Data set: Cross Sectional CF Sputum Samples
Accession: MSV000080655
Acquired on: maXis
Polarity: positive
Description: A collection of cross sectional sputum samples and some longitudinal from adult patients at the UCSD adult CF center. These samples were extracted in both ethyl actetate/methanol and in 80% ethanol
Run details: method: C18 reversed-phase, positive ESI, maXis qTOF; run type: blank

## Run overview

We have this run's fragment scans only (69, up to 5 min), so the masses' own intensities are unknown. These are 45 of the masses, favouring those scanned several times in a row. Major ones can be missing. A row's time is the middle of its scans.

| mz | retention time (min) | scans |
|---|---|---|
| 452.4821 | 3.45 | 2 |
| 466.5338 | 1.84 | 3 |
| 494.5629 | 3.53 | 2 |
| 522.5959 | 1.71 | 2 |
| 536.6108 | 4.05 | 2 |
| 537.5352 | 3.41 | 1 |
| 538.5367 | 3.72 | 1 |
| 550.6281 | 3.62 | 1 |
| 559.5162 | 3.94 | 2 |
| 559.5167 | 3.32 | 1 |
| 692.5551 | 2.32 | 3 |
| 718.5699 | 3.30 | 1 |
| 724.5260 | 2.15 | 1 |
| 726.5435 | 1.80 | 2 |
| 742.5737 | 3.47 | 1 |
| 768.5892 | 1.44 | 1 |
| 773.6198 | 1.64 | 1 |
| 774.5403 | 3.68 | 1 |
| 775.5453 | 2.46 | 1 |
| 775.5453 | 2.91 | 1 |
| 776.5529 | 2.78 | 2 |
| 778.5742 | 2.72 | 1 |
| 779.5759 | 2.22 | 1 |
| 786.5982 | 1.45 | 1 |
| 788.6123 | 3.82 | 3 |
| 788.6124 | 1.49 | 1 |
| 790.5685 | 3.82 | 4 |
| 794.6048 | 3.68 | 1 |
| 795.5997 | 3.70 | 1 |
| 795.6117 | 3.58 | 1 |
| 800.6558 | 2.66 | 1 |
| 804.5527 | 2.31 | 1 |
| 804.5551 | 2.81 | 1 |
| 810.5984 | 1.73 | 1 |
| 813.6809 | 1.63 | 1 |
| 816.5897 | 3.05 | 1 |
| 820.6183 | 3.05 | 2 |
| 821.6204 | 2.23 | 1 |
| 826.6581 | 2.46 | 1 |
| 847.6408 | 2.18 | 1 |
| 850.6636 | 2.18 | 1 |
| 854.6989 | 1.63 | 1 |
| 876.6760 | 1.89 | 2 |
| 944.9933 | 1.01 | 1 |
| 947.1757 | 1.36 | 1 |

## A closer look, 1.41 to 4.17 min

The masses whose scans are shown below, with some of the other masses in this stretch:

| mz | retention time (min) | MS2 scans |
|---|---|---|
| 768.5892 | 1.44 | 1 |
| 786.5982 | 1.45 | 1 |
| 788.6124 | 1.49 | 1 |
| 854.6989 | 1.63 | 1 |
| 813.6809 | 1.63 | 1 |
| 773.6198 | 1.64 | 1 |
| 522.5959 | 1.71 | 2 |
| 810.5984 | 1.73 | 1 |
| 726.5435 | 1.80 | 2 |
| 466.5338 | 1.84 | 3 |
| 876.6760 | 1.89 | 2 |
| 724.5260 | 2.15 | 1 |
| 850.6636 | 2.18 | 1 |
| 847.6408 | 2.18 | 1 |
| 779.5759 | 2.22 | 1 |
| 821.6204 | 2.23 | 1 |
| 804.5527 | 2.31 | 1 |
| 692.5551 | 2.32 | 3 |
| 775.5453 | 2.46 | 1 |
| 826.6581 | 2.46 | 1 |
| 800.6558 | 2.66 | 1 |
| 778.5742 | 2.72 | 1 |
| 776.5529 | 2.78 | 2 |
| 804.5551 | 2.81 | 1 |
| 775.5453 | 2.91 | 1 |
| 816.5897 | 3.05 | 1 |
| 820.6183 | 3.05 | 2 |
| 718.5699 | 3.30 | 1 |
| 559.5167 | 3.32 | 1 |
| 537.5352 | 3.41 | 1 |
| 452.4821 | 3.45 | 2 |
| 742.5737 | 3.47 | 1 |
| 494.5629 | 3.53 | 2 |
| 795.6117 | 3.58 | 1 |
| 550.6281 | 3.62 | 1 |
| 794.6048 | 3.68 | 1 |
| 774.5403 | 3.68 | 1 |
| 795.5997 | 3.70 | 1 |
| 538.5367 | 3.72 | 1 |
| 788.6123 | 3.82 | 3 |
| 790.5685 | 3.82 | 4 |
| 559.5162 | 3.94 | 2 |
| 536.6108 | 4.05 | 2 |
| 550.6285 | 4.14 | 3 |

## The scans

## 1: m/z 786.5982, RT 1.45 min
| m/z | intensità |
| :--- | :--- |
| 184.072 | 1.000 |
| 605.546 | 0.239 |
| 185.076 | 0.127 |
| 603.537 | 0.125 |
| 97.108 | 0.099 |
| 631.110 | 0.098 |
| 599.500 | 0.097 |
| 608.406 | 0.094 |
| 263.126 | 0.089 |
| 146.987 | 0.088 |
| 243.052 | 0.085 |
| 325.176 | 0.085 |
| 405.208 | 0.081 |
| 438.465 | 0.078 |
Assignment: Best ion formula, uncertain: C44H85NO8P+. Likely class: Glycerophospholipids.
Fragment ions: 605.546 C39H73O4+ | 438.465 C29H60NO+ | 325.176 C14H30O6P+ | 263.126 C15H19O4+ | 184.072 C5H15NO4P+

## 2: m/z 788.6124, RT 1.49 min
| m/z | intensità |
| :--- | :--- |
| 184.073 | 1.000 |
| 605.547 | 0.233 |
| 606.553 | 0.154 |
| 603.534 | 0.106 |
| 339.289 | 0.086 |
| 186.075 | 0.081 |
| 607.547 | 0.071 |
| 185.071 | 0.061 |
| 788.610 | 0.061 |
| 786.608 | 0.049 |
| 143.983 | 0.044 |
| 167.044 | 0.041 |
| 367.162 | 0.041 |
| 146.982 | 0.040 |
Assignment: Ion C44H87NO8P+, likely [M+H]+ of C44H86NO8P; structure open. Likely class: Glycerophospholipids.
Fragment ions: 607.547 C42H71O2+ | 605.547 C39H73O4+ | 603.534 C39H71O4+ | 339.289 C21H39O3+ | 184.073 C5H15NO4P+

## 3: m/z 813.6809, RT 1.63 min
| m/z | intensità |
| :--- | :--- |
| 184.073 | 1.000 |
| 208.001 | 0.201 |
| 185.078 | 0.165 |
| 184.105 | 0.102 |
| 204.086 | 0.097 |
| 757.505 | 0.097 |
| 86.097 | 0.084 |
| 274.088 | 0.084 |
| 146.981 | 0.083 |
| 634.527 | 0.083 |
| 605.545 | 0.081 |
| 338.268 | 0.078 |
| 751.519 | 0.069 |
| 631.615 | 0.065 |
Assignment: Ion C47H94N2O6P+, likely [M+H]+ of C47H93N2O6P; structure open. Likely class: Sphingolipids.
Fragment ions: 338.268 C20H36NO3+ | 208.001 C5H7NO6P+ | 184.073 C5H15NO4P+ | 86.097 C5H12N+

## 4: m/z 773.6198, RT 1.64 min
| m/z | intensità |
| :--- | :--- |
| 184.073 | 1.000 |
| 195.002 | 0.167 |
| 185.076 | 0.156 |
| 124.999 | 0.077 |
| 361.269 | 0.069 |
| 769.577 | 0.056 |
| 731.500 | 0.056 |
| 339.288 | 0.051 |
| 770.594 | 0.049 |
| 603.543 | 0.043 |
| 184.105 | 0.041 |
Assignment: Best ion formula, uncertain: C43H86N2O7P+.
Fragment ions: 339.288 C21H39O3+ | 184.073 C5H15NO4P+ | 124.999 C2H6O4P+

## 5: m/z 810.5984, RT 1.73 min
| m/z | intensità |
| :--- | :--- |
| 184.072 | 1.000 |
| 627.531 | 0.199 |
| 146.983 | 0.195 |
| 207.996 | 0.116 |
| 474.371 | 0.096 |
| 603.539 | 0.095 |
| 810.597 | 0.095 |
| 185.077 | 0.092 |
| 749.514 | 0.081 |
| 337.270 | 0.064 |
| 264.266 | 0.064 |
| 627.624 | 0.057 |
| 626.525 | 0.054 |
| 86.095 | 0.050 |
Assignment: Tentatively the lipid PC 38:4 (C46H84NO8P, [M+H]+). The call may need more than this one scan.
Fragment ions: 810.597 C46H85NO8P+ (precursor) | 603.539 C39H71O4+ | 474.371 C26H53NO4P+ | 184.072 C5H15NO4P+ | 86.095 C5H12N+

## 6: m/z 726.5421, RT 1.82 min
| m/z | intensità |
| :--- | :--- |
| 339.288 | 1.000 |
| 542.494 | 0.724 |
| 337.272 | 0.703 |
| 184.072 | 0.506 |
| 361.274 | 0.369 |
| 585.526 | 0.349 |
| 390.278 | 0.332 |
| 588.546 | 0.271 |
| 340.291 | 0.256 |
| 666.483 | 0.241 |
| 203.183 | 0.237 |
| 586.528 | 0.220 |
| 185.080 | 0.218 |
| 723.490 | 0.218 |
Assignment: Best ion formula, uncertain: C41H77NO7P+. Likely class: Glycerophospholipids.
Fragment ions: 666.483 C38H69NO6P+ loss of C3H8O | 586.528 C35H73NO3P+ | 585.526 C39H69O3+ | 542.494 C36H64NO2+ | 361.274 C23H37O3+ | 339.288 C21H39O3+ | 337.272 C21H37O3+ | 185.080 C9H13O4+ | 184.072 C5H15NO4P+

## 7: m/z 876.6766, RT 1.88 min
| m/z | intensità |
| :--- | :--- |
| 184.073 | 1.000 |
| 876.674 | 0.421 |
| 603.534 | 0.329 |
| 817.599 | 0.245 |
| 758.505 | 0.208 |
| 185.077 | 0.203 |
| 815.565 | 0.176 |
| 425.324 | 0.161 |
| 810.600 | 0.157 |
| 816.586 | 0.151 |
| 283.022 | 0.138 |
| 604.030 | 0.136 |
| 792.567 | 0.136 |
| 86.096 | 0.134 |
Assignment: Best ion formula, uncertain: C52H95NO7P+. This scan alone may not settle the call.

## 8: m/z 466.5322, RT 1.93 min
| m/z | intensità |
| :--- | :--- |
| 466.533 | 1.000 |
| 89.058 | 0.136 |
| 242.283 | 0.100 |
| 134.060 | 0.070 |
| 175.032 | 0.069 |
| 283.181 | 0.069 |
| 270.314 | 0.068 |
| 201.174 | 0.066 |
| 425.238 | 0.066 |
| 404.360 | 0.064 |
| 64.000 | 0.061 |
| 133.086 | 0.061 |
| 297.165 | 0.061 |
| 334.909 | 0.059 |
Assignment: Best ion formula, uncertain: C32H68N+. This scan alone may not settle the call.

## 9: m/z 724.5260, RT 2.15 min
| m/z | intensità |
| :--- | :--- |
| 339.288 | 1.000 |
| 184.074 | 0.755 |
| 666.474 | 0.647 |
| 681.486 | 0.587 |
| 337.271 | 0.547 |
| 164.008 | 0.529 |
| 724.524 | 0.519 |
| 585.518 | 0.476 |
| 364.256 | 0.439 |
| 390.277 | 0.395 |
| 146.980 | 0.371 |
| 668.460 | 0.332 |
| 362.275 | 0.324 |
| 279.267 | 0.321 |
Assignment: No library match. Formula: undetermined. Precursor loses C4H8 to 668.460.

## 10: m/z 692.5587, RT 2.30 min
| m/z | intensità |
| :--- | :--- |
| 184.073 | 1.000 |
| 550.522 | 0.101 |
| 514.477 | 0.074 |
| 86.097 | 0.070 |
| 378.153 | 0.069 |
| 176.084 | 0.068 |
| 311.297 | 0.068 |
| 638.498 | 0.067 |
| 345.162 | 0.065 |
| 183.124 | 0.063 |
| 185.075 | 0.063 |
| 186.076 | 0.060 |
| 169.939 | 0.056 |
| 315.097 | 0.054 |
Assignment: ether phosphatidylcholine; PC O-30:0; C38H78NO7P; [M+H]+. Sum composition; the individual chains are not resolved.
Fragment ions: 550.522 C35H68NO3+ | 184.073 C5H15NO4P+ | 86.097 C5H12N+

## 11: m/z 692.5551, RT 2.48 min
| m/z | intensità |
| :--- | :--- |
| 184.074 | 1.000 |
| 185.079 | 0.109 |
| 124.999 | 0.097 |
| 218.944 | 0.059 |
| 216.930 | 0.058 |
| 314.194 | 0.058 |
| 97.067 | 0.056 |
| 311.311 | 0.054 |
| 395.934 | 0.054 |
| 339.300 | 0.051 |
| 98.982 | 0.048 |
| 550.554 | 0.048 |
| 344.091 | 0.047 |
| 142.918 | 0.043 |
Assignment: [M+H]+ of PC O-30:0, C38H78NO7P (rule-based lipid annotation). Sum composition; the individual chains are not resolved.
Fragment ions: 550.554 C36H72NO2+ | 184.074 C5H15NO4P+ | 124.999 C2H6O4P+

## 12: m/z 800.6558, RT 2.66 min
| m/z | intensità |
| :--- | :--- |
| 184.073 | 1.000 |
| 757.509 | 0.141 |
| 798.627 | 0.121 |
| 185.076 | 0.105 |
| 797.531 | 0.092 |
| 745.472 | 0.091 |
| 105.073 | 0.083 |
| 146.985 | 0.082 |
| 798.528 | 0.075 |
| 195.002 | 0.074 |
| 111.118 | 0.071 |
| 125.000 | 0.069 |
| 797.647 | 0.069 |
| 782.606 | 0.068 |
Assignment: Tentatively the lipid PC O-38:2 (C46H90NO7P, [M+H]+). This scan alone may not settle the call.
Fragment ions: 184.073 C5H15NO4P+ | 146.985 C4H4O4P+ | 125.000 C2H6O4P+

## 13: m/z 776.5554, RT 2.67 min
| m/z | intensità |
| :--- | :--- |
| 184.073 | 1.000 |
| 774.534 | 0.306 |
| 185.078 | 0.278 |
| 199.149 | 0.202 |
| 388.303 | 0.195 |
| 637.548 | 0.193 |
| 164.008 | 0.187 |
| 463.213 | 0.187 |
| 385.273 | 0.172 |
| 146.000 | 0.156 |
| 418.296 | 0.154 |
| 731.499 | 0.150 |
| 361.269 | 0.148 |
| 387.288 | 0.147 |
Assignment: Formula only (level 4): ion C45H79NO7P+; adduct uncertain.
Fragment ions: 731.499 C43H72O7P+ loss of C2H7N | 463.213 C24H34NO6P+• | 418.296 C25H40NO4+ | 387.288 C25H39O3+ | 199.149 C15H19+ | 184.073 C5H15NO4P+ | 146.000 C4H5NO3P+

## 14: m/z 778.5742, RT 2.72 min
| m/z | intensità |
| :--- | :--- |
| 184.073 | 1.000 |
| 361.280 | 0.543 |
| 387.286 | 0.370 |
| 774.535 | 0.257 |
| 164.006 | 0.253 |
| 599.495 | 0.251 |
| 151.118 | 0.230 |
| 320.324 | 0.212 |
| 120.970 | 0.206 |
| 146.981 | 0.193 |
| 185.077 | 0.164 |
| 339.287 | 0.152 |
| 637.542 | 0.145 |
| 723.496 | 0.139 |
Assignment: Best ion formula, uncertain: C45H81NO7P+.

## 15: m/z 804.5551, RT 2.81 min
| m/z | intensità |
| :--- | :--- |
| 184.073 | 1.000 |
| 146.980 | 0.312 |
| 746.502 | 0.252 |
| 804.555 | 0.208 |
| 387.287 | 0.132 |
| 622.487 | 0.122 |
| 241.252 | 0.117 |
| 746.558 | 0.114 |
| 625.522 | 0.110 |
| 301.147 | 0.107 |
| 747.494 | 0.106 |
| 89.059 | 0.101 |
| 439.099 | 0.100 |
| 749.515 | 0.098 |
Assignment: Best ion formula, uncertain: C46H79NO8P+. Likely class: Glycerophospholipids.
Fragment ions: 804.555 C46H79NO8P+ (precursor) | 749.515 C43H74O8P+ loss of C3H5N | 747.494 C43H72O8P+ loss of C3H7N | 387.287 C25H39O3+ | 301.147 C21H19NO+• | 241.252 C16H33O+ | 184.073 C5H15NO4P+

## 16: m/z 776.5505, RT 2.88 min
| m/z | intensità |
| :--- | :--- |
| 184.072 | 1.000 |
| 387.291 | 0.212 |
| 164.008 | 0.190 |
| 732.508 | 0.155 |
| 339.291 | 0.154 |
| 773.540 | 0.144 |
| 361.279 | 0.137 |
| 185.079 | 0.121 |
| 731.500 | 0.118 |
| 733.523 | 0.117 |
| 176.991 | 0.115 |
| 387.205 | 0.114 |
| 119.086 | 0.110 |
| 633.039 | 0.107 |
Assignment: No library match. Formula: undetermined. Fragments with one fitting formula: 119.086 C9H11+.

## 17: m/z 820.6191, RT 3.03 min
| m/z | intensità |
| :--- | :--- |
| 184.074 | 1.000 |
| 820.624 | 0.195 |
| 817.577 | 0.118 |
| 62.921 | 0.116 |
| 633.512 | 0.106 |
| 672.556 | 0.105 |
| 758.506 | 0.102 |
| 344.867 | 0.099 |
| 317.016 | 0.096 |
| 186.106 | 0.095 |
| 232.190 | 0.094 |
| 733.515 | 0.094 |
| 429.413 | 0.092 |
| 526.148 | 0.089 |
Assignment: Likely the lipid PC O-40:6 (C48H86NO7P, [M+H]+).
Fragment ions: 820.624 C48H87NO7P+ (precursor) | 733.515 C43H74O7P+ loss of C5H13N | 232.190 C12H26NO3+ | 184.074 C5H15NO4P+

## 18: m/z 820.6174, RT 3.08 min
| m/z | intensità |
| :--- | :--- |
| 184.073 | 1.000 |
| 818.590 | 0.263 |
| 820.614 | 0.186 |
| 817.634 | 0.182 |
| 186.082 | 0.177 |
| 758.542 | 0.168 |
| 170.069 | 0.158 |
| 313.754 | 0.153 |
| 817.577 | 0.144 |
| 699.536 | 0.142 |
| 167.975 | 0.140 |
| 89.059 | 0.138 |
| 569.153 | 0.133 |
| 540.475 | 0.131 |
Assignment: Best ion formula, uncertain: C48H87NO7P+. This scan alone may not settle the call.

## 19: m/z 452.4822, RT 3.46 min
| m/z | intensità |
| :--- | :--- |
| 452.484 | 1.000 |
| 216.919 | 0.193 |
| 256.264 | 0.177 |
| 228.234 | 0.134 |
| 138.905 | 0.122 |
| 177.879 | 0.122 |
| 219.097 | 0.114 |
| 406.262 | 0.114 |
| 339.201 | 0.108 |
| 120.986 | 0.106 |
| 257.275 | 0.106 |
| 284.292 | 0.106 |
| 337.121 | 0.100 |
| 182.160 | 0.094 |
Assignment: Best ion formula, uncertain: C30H62NO+.

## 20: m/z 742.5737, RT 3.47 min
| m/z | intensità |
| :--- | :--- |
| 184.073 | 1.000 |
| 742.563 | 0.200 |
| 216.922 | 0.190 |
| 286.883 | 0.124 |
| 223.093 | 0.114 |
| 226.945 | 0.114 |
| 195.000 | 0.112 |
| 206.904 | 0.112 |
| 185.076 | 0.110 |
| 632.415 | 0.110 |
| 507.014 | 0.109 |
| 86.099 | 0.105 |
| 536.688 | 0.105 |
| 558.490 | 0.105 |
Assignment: Ion C42H81NO7P+, likely [M+H]+ of C42H80NO7P; structure open.

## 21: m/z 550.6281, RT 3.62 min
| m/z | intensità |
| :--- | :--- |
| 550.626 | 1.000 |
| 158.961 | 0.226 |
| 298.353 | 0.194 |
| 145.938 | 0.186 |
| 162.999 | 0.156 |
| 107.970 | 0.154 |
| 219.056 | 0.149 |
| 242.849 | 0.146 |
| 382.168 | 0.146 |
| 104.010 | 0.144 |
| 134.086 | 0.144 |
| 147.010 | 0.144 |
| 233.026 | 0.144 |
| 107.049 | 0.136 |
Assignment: Best ion formula, uncertain: C38H80N+. Some main peaks are unassigned, so the spectrum may be mixed.

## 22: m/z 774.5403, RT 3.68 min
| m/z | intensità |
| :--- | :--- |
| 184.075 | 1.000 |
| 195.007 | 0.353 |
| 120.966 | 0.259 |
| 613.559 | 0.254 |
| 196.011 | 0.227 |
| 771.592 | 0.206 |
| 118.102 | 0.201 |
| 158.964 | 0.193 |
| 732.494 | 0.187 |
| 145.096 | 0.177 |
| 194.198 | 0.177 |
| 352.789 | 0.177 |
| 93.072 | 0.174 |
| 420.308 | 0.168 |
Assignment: Best ion formula, uncertain: C45H77NO7P+. This scan alone may not settle the call.

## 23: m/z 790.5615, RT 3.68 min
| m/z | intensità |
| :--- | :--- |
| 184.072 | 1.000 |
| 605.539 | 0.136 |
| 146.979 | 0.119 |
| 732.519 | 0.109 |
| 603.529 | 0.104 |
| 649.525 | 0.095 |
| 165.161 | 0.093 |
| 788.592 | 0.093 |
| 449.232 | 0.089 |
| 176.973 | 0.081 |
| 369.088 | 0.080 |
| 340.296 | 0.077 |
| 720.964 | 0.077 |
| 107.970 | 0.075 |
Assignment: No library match. Formula: undetermined.

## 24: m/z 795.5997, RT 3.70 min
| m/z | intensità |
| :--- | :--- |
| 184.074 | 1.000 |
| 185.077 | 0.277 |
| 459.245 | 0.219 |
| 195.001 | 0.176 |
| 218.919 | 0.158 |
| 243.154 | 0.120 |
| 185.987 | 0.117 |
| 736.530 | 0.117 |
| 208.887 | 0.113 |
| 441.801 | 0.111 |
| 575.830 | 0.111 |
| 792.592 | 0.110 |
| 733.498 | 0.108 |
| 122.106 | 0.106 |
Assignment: Best ion formula, uncertain: C45H84N2O7P+.

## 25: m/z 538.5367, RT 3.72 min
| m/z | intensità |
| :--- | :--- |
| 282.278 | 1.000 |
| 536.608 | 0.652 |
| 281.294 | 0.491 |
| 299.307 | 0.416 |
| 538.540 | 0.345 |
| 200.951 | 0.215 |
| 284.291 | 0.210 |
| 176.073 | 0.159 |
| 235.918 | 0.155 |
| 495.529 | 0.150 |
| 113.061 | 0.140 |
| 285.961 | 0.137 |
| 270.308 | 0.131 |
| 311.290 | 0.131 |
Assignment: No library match. Formula: undetermined. Precursor loses HNCO to 495.529. Fragments with one fitting formula: 113.061 C6H9O2+.

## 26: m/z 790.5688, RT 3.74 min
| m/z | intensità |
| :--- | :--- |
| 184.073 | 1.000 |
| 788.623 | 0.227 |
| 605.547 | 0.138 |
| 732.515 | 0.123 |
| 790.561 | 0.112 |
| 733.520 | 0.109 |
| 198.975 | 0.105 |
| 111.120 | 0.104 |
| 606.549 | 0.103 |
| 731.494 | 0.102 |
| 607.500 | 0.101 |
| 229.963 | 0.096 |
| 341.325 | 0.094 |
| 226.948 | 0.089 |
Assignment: Best ion formula, uncertain: C44H82NNaO7P+. This ion alone may not settle the call.
Fragment ions: 731.494 C41H73NaO7P+ loss of C3H9N | 198.975 C5H5NaO5P+

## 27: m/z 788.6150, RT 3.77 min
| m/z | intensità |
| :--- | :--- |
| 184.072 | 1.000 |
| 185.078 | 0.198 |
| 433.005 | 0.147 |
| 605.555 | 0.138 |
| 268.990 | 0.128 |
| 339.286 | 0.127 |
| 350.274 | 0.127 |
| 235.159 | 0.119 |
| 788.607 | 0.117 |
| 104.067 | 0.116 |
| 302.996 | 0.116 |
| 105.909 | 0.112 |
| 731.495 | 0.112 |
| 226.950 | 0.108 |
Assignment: [M+H]+ of PC 36:1, C44H86NO8P (rule-based lipid annotation). Only the total of carbons and double bonds is known.
Fragment ions: 788.607 C44H87NO8P+ (precursor) | 605.555 C42H71NO+• | 184.072 C5H15NO4P+

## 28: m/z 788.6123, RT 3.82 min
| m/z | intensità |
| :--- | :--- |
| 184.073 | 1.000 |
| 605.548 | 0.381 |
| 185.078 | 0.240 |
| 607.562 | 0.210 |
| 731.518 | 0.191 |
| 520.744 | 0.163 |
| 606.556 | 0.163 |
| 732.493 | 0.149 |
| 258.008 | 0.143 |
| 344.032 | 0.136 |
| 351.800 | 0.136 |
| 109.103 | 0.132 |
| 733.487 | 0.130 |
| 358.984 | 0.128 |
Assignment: Lipid: PC 36:1 (C44H86NO8P, [M+H]+).
Fragment ions: 607.562 C39H75O4+ | 606.556 C35H77NO4P+ | 605.548 C39H73O4+ | 184.073 C5H15NO4P+

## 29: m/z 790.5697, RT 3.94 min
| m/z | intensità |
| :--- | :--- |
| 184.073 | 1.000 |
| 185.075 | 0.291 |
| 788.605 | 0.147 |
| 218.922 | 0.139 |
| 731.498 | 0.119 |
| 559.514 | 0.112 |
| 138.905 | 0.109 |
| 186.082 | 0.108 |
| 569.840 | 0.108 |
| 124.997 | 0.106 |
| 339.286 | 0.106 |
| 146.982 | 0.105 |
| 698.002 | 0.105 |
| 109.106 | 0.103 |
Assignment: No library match. Formula: undetermined. Precursor loses C3H9N to 731.498.

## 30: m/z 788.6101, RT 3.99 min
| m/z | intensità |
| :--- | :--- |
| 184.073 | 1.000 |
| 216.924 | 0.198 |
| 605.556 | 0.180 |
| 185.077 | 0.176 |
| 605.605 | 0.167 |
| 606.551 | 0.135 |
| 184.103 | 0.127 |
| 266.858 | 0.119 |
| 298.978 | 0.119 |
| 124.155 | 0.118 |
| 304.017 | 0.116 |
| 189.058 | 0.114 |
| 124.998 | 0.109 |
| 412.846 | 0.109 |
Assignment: Best ion formula, uncertain: C44H87NO8P+. This scan alone may not settle the call.

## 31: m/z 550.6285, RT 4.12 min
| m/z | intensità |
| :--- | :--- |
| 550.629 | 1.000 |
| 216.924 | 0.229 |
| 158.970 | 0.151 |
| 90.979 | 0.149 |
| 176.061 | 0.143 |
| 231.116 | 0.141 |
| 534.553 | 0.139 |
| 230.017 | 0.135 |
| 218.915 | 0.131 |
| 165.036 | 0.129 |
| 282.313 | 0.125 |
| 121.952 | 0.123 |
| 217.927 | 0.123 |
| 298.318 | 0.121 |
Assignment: Best ion formula, uncertain: C38H80N+. Some main peaks are unassigned, so the spectrum may be mixed.

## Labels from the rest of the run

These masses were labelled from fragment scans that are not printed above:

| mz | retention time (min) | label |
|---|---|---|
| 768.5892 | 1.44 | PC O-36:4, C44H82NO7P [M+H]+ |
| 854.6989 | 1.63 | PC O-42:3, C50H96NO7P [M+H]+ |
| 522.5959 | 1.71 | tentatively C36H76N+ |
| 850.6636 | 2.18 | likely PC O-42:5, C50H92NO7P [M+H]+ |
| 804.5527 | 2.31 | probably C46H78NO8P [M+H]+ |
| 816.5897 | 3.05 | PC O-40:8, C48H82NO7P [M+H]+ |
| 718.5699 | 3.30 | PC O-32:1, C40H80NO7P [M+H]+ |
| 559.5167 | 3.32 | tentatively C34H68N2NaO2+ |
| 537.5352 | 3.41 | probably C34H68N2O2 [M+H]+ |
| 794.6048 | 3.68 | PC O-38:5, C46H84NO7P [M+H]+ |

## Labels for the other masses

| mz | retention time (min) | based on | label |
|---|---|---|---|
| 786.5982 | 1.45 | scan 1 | tentatively C44H85NO8P+ |
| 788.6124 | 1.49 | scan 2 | probably C44H86NO8P [M+H]+ |
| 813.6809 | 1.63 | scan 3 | probably C47H93N2O6P [M+H]+ |
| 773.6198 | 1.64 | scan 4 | tentatively C43H86N2O7P+ |
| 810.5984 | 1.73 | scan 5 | tentatively PC 38:4, C46H84NO8P [M+H]+ |
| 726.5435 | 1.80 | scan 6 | tentatively C41H77NO7P+ |
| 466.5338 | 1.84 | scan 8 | tentatively C32H68N+ |
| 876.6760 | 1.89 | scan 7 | tentatively C52H95NO7P+ |
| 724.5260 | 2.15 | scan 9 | no label |
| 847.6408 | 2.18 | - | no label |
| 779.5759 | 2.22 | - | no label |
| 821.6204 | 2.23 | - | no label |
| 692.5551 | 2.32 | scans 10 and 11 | PC O-30:0, C38H78NO7P [M+H]+ |
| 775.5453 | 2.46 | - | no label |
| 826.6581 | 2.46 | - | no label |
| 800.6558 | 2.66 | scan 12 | tentatively PC O-38:2, C46H90NO7P [M+H]+ |
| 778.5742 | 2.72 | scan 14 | tentatively C45H81NO7P+ |
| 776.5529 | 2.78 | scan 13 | C45H79NO7P+ |
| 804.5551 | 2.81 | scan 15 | tentatively C46H79NO8P+ |
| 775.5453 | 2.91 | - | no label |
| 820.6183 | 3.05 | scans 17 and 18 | likely PC O-40:6, C48H86NO7P [M+H]+ |
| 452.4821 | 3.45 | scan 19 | tentatively C30H62NO+ |
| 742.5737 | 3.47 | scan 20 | probably C42H80NO7P [M+H]+ |
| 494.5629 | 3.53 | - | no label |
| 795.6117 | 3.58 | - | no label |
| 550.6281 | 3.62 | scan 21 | tentatively C38H80N+ (the spectrum may be mixed) |
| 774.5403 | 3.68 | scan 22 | tentatively C45H77NO7P+ |
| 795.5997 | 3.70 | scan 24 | tentatively C45H84N2O7P+ |
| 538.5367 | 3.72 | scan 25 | no label |
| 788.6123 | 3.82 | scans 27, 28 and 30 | PC 36:1, C44H86NO8P [M+H]+ |
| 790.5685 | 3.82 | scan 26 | tentatively C44H82NNaO7P+ |
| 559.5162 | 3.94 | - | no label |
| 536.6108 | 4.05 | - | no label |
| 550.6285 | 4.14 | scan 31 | tentatively C38H80N+ (the spectrum may be mixed) |